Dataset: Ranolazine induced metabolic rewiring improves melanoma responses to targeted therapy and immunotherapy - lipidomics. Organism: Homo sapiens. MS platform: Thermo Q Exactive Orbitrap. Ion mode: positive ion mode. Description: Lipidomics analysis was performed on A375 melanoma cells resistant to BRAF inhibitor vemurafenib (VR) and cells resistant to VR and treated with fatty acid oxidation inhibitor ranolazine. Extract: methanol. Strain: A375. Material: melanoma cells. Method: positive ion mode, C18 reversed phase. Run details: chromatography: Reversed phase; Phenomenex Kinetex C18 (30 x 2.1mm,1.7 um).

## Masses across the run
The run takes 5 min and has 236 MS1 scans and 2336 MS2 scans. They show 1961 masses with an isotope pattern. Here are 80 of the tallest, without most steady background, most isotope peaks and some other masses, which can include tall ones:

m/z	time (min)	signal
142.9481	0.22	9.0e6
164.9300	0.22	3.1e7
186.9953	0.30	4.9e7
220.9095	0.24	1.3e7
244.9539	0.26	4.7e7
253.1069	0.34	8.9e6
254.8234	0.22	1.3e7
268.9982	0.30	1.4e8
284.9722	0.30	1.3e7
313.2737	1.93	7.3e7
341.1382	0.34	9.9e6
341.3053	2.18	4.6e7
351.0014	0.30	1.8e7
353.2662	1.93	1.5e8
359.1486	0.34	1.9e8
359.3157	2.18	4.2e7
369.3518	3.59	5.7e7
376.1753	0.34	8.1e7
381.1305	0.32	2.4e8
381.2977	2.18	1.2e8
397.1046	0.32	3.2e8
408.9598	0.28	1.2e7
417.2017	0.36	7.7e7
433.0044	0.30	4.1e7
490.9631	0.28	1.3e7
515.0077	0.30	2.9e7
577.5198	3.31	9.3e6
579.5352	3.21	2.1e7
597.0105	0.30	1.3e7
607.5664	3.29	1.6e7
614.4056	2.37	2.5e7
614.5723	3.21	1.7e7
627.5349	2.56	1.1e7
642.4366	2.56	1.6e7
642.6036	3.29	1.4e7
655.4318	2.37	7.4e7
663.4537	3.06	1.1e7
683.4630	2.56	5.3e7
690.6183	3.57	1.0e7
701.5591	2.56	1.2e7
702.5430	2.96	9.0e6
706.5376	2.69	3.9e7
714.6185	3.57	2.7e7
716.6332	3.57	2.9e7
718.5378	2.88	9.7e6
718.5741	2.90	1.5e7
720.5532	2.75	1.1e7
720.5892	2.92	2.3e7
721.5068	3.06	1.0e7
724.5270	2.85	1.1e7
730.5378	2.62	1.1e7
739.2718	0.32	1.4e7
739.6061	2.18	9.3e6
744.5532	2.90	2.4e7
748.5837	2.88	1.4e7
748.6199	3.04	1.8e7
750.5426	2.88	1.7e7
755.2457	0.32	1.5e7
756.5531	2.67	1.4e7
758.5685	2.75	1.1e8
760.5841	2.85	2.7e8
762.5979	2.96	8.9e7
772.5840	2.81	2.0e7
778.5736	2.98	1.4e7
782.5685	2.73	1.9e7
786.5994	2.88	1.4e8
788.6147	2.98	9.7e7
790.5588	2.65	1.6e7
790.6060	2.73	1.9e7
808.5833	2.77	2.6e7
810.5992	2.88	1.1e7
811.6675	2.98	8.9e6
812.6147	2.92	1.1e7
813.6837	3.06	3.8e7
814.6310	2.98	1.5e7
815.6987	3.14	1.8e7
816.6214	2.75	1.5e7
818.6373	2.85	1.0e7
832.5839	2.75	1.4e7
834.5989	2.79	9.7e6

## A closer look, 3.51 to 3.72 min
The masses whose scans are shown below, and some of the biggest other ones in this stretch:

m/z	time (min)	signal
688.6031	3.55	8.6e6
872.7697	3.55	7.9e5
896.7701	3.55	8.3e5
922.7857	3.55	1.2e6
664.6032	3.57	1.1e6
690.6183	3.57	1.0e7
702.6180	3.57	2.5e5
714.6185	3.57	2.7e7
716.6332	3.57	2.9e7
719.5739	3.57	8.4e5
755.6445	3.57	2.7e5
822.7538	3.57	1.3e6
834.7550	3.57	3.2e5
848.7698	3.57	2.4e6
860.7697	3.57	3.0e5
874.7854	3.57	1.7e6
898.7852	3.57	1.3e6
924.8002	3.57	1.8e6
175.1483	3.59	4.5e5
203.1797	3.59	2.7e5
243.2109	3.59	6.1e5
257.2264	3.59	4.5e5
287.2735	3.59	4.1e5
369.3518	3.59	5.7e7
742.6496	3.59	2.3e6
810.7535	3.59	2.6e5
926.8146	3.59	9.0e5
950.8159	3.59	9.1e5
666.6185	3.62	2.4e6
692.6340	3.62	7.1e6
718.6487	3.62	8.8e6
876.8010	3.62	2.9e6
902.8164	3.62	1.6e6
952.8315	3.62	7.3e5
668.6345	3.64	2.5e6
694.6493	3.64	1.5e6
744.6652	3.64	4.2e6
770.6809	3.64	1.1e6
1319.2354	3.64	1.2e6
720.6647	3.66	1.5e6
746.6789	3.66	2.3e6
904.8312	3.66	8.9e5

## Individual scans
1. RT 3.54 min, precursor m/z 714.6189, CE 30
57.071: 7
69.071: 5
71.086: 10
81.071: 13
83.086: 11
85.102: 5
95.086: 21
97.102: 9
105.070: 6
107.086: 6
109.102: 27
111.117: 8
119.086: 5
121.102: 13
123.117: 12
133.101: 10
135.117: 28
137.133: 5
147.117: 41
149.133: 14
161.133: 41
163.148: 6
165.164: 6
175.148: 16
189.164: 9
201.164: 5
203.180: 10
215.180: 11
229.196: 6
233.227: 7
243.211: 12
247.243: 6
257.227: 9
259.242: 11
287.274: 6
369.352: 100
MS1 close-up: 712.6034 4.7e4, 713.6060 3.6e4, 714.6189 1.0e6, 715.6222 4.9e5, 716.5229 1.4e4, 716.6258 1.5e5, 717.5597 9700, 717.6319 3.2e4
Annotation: Fragments are those of a cholesteryl ester. Mass fits CE 22:6, C49H76O2, as [M+NH4]+.
Annotated peaks:
  57.071 = C4H9+
  69.071 = C5H9+
  71.086 = C5H11+
  81.071 = C6H9+
  83.086 = C6H11+
  85.102 = C6H13+
  95.086 = C7H11+
  97.102 = C7H13+
  105.070 = C8H9+
  107.086 = C8H11+
  109.102 = C8H13+
  111.117 = C8H15+
  119.086 = C9H11+
  121.102 = C9H13+
  123.117 = C9H15+
  133.101 = C10H13+
  135.117 = C10H15+
  137.133 = C10H17+
  147.117 = C11H15+
  149.133 = C11H17+
  161.133 = C12H17+
  165.164 = C12H21+
  201.164 = C15H21+
  203.180 = C15H23+
  215.180 = C16H23+
  229.196 = C17H25+
  233.227 = C17H29+
  243.211 = C18H27+
  247.243 = C18H31+
  257.227 = C19H29+

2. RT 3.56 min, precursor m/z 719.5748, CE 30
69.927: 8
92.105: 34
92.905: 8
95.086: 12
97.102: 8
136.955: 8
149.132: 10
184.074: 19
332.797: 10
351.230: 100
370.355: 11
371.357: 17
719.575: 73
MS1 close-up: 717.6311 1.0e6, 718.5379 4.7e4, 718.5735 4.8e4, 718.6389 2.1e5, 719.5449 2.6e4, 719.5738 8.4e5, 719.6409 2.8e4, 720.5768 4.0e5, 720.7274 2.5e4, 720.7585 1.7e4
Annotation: Comes out with scan 1, and together they fit one molecule, C49H76O2, as [M+NH4]+ there and [M+Na]+ here. That would make the ion C49H76NaO2+.

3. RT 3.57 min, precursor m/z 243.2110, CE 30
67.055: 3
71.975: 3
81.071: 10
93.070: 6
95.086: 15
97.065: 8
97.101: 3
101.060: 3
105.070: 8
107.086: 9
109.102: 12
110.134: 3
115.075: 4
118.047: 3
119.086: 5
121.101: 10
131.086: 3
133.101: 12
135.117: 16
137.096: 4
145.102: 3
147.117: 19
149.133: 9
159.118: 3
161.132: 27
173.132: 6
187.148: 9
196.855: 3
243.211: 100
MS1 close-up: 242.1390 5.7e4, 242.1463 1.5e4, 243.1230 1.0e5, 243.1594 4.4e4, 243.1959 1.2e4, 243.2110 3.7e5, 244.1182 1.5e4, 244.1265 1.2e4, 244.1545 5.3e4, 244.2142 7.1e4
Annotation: Comes out with scan 1, which has this ion among its fragments, so it may be a piece formed before the scan. From this scan alone: Ion formula C18H27+; adduct and structure open. (p = 1.00).
Annotated peaks:
  67.055 = C5H7+
  81.071 = C6H9+
  93.070 = C7H9+
  95.086 = C7H11+
  97.101 = C7H13+
  105.070 = C8H9+
  107.086 = C8H11+
  109.102 = C8H13+
  119.086 = C9H11+
  121.101 = C9H13+
  131.086 = C10H11+
  133.101 = C10H13+
  135.117 = C10H15+
  145.102 = C11H13+
  147.117 = C11H15+
  149.133 = C11H17+
  159.118 = C12H15+
  161.132 = C12H17+
  173.132 = C13H17+
  187.148 = C14H19+
  243.211 = C18H27+ (precursor)

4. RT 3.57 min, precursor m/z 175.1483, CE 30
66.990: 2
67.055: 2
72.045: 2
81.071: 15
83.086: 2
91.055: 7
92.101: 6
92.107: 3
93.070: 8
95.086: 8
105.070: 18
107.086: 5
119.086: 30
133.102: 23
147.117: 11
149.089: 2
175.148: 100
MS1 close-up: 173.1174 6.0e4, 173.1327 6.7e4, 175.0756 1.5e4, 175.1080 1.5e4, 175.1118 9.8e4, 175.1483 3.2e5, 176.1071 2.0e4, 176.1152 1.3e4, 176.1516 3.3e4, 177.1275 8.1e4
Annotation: Ion formula C13H19+; adduct and structure open. (p = 1.00).
Annotated peaks:
  67.055 = C5H7+
  81.071 = C6H9+
  83.086 = C6H11+
  91.055 = C7H7+
  93.070 = C7H9+
  95.086 = C7H11+
  105.070 = C8H9+
  107.086 = C8H11+
  119.086 = C9H11+
  133.102 = C10H13+
  147.117 = C11H15+
  175.148 = C13H19+ (precursor)

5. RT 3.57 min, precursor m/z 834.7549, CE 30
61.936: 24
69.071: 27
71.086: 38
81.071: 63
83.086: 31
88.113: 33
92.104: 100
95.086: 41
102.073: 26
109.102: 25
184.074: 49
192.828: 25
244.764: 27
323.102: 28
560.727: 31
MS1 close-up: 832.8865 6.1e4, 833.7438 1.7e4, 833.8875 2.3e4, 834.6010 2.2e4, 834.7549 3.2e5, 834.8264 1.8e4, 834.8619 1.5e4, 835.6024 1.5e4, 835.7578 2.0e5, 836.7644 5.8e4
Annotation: Low-mass fragments fit 109.102 C8H13+, 95.086 C7H11+, 88.113 C5H14N+, 83.086 C6H11+, 81.071 C6H9+, 71.086 C5H11+.

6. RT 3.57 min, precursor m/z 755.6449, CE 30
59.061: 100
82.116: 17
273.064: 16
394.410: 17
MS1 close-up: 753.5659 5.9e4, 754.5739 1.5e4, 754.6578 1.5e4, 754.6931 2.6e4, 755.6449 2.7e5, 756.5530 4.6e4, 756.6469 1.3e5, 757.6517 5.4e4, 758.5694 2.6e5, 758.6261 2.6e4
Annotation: Best ion formula, uncertain: C51H83N2O2+. This ion alone may not settle the call. (p = 0.66).
Annotated peaks:
  59.061 = C2H7N2+

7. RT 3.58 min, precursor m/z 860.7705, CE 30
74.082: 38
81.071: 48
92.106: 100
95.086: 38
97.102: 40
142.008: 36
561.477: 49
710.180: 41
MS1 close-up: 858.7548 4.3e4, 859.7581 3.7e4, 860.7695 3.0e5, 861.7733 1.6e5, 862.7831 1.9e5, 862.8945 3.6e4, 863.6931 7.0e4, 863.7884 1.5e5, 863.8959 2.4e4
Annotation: Best ion formula, uncertain: C54H102NO6+. A better scan would help confirm this. Much of the strong signal is not assigned to this ion.

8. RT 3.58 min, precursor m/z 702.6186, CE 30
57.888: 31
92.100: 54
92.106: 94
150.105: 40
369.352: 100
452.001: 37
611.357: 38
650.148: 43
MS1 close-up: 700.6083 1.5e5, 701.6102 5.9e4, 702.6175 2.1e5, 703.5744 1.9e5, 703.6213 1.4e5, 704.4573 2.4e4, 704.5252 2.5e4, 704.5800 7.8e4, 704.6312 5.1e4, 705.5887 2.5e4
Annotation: [M+NH4]+ of CE 21:5, C48H76O2 (rule-based lipid annotation). Double-bond position and branching are not determined.
Annotated peaks:
  150.105 = C10H14O+•

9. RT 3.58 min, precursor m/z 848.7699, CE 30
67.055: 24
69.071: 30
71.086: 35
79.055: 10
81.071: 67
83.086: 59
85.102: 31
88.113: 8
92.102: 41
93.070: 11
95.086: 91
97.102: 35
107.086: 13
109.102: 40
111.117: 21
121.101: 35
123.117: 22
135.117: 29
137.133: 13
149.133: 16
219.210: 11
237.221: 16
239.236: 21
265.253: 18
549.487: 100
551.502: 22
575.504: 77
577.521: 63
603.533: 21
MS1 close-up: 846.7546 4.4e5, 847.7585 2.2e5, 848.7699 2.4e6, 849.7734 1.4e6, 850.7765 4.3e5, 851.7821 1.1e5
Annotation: Level 3: TG 50:2 | C53H98O6 | [M+NH4]+.
Annotated peaks:
  67.055 = C5H7+
  69.071 = C5H9+
  71.086 = C5H11+
  79.055 = C6H7+
  81.071 = C6H9+
  83.086 = C6H11+
  85.102 = C6H13+
  88.113 = C5H14N+
  93.070 = C7H9+
  95.086 = C7H11+
  97.102 = C7H13+
  107.086 = C8H11+
  109.102 = C8H13+
  111.117 = C8H15+
  121.101 = C9H13+
  123.117 = C9H15+
  135.117 = C10H15+
  137.133 = C10H17+
  149.133 = C11H17+
  577.521 = C37H69O4+

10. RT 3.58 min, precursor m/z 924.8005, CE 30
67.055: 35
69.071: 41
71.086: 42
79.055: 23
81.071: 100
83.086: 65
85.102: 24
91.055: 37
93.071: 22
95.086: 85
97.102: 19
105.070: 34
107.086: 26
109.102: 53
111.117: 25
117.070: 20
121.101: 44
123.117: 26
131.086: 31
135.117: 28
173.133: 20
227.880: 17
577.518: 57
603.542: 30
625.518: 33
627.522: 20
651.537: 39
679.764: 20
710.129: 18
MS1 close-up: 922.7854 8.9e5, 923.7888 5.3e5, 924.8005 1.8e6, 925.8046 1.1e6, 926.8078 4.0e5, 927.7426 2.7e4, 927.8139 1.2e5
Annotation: Ion formula C59H106NO6+; adduct and structure open. (p = 1.00).
Annotated peaks:
  67.055 = C5H7+
  69.071 = C5H9+
  71.086 = C5H11+
  79.055 = C6H7+
  81.071 = C6H9+
  83.086 = C6H11+
  85.102 = C6H13+
  91.055 = C7H7+
  93.071 = C7H9+
  95.086 = C7H11+
  97.102 = C7H13+
  105.070 = C8H9+
  107.086 = C8H11+
  109.102 = C8H13+
  111.117 = C8H15+
  117.070 = C9H9+
  121.101 = C9H13+
  123.117 = C9H15+
  131.086 = C10H11+
  135.117 = C10H15+
  173.133 = C13H17+
  603.542 = C42H69NO+•
  651.537 = C43H71O4+

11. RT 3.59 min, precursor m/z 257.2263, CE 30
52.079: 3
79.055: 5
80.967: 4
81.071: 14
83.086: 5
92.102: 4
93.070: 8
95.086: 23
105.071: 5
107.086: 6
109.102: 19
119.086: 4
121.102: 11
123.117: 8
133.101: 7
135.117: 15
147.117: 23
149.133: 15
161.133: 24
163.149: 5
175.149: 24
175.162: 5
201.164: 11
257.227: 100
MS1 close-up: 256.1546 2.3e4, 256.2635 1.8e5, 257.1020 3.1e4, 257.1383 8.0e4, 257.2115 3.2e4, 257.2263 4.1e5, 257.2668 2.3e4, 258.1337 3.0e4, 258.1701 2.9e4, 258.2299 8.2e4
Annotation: Ion formula C19H29+; adduct and structure open. (p = 1.00).
Chance of each structure:
  Androstane-3,17-diol, CC12CCC3C(CCC4CC(O)CCC43C)C1CCC2O as [M+H-2H2O]+ 0.17
  CC12CCCC1C1CC=C3CC(O)CCC3(C)C1CC2 as [M+H-H2O]+ 0.09
  CC12CCCC=C1CCC1C2CCC2(C)C(O)CCC12 as [M+H-H2O]+ 0.09
  none of these 0.65
Annotated peaks:
  79.055 = C6H7+
  81.071 = C6H9+
  83.086 = C6H11+
  93.070 = C7H9+
  95.086 = C7H11+
  105.071 = C8H9+
  107.086 = C8H11+
  109.102 = C8H13+
  119.086 = C9H11+
  121.102 = C9H13+
  123.117 = C9H15+
  133.101 = C10H13+
  135.117 = C10H15+
  147.117 = C11H15+
  149.133 = C11H17+
  161.133 = C12H17+
  163.149 = C12H19+
  175.149 = C13H19+
  257.227 = C19H29+ (precursor)

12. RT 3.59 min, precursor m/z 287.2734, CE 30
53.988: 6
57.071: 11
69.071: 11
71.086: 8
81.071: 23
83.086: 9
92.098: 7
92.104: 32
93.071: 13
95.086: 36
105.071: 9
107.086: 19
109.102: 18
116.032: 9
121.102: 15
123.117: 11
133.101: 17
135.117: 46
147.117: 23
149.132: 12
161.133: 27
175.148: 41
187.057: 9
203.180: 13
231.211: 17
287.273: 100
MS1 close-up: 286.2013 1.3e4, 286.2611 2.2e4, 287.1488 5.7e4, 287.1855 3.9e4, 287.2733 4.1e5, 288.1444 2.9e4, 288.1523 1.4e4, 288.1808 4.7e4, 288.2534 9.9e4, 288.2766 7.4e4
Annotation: Ion formula C21H35+; adduct and structure open. (p = 0.92).
Annotated peaks:
  57.071 = C4H9+
  69.071 = C5H9+
  71.086 = C5H11+
  81.071 = C6H9+
  83.086 = C6H11+
  93.071 = C7H9+
  95.086 = C7H11+
  105.071 = C8H9+
  107.086 = C8H11+
  109.102 = C8H13+
  121.102 = C9H13+
  123.117 = C9H15+
  133.101 = C10H13+
  135.117 = C10H15+
  147.117 = C11H15+
  161.133 = C12H17+
  203.180 = C15H23+
  231.211 = C17H27+
  287.273 = C21H35+ (precursor)

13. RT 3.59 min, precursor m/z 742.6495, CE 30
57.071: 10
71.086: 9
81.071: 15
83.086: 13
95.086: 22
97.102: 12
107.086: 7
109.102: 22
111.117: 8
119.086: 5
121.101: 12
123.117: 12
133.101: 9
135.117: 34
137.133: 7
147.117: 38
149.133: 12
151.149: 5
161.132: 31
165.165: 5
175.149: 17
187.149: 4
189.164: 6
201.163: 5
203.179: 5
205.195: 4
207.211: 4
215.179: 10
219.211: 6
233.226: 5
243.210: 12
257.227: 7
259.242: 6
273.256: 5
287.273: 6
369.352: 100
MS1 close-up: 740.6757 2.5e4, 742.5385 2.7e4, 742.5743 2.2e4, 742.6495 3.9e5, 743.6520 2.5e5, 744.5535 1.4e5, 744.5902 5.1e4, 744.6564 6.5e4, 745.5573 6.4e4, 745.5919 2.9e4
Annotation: Fragments are those of a cholesteryl ester. Mass fits CE 24:6, C51H80O2, as [M+NH4]+. Double-bond position and branching are not determined.
Annotated peaks:
  57.071 = C4H9+
  71.086 = C5H11+
  81.071 = C6H9+
  83.086 = C6H11+
  95.086 = C7H11+
  97.102 = C7H13+
  107.086 = C8H11+
  109.102 = C8H13+
  111.117 = C8H15+
  119.086 = C9H11+
  121.101 = C9H13+
  123.117 = C9H15+
  133.101 = C10H13+
  135.117 = C10H15+
  137.133 = C10H17+
  147.117 = C11H15+
  149.133 = C11H17+
  151.149 = C11H19+
  161.132 = C12H17+
  165.165 = C12H21+
  175.149 = C13H19+
  187.149 = C14H19+
  189.164 = C14H21+
  257.227 = C19H29+
  369.352 = C27H45+

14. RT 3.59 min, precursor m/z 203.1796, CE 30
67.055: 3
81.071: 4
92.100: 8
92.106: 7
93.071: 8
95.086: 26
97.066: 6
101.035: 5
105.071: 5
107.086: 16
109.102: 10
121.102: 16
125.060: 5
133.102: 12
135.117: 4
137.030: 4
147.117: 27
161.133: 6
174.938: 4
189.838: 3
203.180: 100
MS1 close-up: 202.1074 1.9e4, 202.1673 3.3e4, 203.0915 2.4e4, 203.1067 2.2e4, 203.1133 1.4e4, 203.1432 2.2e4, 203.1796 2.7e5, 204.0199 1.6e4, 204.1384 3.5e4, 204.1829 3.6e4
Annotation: Comes out with scan 1, whose fragments include this mass, so it may be a piece formed before the scan. Without that clue: Ion formula C15H23+; adduct and structure open. (p = 1.00).
Annotated peaks:
  67.055 = C5H7+
  81.071 = C6H9+
  93.071 = C7H9+
  95.086 = C7H11+
  105.071 = C8H9+
  107.086 = C8H11+
  109.102 = C8H13+
  121.102 = C9H13+
  133.102 = C10H13+
  135.117 = C10H15+
  147.117 = C11H15+
  161.133 = C12H17+
  203.180 = C15H23+ (precursor)

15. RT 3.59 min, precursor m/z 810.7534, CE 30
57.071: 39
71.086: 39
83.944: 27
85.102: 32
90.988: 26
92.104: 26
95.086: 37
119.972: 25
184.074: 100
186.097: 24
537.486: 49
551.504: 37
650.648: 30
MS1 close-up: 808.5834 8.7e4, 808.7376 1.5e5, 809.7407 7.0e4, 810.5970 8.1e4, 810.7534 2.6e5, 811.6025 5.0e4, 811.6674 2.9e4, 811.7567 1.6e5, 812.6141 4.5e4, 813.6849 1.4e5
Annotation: Low-mass fragments fit 95.086 C7H11+, 85.102 C6H13+, 71.086 C5H11+, 57.071 C4H9+.

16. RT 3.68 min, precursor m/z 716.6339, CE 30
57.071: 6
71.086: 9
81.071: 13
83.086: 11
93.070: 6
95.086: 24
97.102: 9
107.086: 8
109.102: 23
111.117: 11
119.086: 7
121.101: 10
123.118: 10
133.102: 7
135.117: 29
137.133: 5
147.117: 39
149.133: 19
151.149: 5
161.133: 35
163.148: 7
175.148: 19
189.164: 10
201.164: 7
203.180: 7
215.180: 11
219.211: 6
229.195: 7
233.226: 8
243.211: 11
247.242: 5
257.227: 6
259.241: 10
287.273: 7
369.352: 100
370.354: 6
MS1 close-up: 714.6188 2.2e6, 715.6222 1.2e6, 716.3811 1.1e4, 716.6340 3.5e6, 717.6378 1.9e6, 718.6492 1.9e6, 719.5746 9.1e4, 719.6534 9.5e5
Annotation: Level 3: CE 22:5 | C49H78O2 | [M+NH4]+.
Annotated peaks:
  57.071 = C4H9+
  71.086 = C5H11+
  81.071 = C6H9+
  83.086 = C6H11+
  93.070 = C7H9+
  95.086 = C7H11+
  97.102 = C7H13+
  107.086 = C8H11+
  109.102 = C8H13+
  111.117 = C8H15+
  119.086 = C9H11+
  121.101 = C9H13+
  123.118 = C9H15+
  133.102 = C10H13+
  135.117 = C10H15+
  137.133 = C10H17+
  147.117 = C11H15+
  149.133 = C11H17+
  151.149 = C11H19+
  161.133 = C12H17+
  163.148 = C12H19+
  175.148 = C13H19+
  189.164 = C14H21+
  201.164 = C15H21+
  203.180 = C15H23+
  215.180 = C16H23+
  219.211 = C16H27+
  257.227 = C19H29+

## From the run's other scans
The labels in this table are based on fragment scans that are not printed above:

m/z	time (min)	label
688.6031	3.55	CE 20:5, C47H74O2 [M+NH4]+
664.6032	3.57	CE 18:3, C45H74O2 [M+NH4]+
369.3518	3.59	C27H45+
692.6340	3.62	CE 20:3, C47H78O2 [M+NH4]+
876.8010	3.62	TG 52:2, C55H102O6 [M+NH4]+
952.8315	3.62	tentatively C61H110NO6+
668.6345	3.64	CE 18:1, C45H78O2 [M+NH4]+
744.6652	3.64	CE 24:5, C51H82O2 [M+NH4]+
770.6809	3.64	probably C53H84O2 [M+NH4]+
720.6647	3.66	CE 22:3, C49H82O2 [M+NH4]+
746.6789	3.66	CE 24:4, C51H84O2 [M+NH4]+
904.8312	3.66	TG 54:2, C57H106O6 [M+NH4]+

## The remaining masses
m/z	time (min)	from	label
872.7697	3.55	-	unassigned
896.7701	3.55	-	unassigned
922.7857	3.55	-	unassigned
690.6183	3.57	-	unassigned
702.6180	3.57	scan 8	CE 21:5, C48H76O2 [M+NH4]+
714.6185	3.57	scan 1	CE 22:6, C49H76O2 [M+NH4]+
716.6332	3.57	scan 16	CE 22:5, C49H78O2 [M+NH4]+
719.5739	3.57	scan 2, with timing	probably [M+Na]+ of the molecule that gives 714.6185 (CE 22:6)
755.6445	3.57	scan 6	tentatively C51H83N2O2+
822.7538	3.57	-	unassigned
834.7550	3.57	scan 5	unassigned
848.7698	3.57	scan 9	TG 50:2, C53H98O6 [M+NH4]+
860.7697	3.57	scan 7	tentatively C54H102NO6+ (the spectrum may be mixed)
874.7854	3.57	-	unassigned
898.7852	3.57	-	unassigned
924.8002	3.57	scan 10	C59H106NO6+
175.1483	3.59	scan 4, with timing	C13H19+, probably an in-source fragment of the molecule that gives 742.6496 (CE 24:6)
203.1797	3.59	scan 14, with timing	C15H23+, probably an in-source fragment of the molecule that gives 714.6185 (CE 22:6)
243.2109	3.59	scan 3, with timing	C18H27+, probably an in-source fragment of the molecule that gives 714.6185 (CE 22:6)
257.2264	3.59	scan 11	C19H29+
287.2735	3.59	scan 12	C21H35+
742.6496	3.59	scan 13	CE 24:6, C51H80O2 [M+NH4]+
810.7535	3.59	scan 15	unassigned
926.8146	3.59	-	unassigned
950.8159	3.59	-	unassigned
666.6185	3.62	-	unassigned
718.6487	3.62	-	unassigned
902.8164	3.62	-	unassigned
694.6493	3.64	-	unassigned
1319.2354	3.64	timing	probably [2M+NH4]+ of the molecule that gives 668.6345 (CE 18:1)

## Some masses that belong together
- At 3.57 min, 4 masses probably come from one molecule, CE 22:6 (C49H76O2): 714.6185 [M+NH4]+, 719.5739 [M+Na]+, 203.1797 fragment and 243.2109 fragment.
- At 3.59 min, 2 masses probably come from one molecule, CE 24:6 (C51H80O2): 742.6496 [M+NH4]+ and 175.1483 fragment.
- At 3.64 min, 2 masses probably come from one molecule, CE 18:1 (C45H78O2): 668.6345 [M+NH4]+ and 1319.2354 [2M+NH4]+.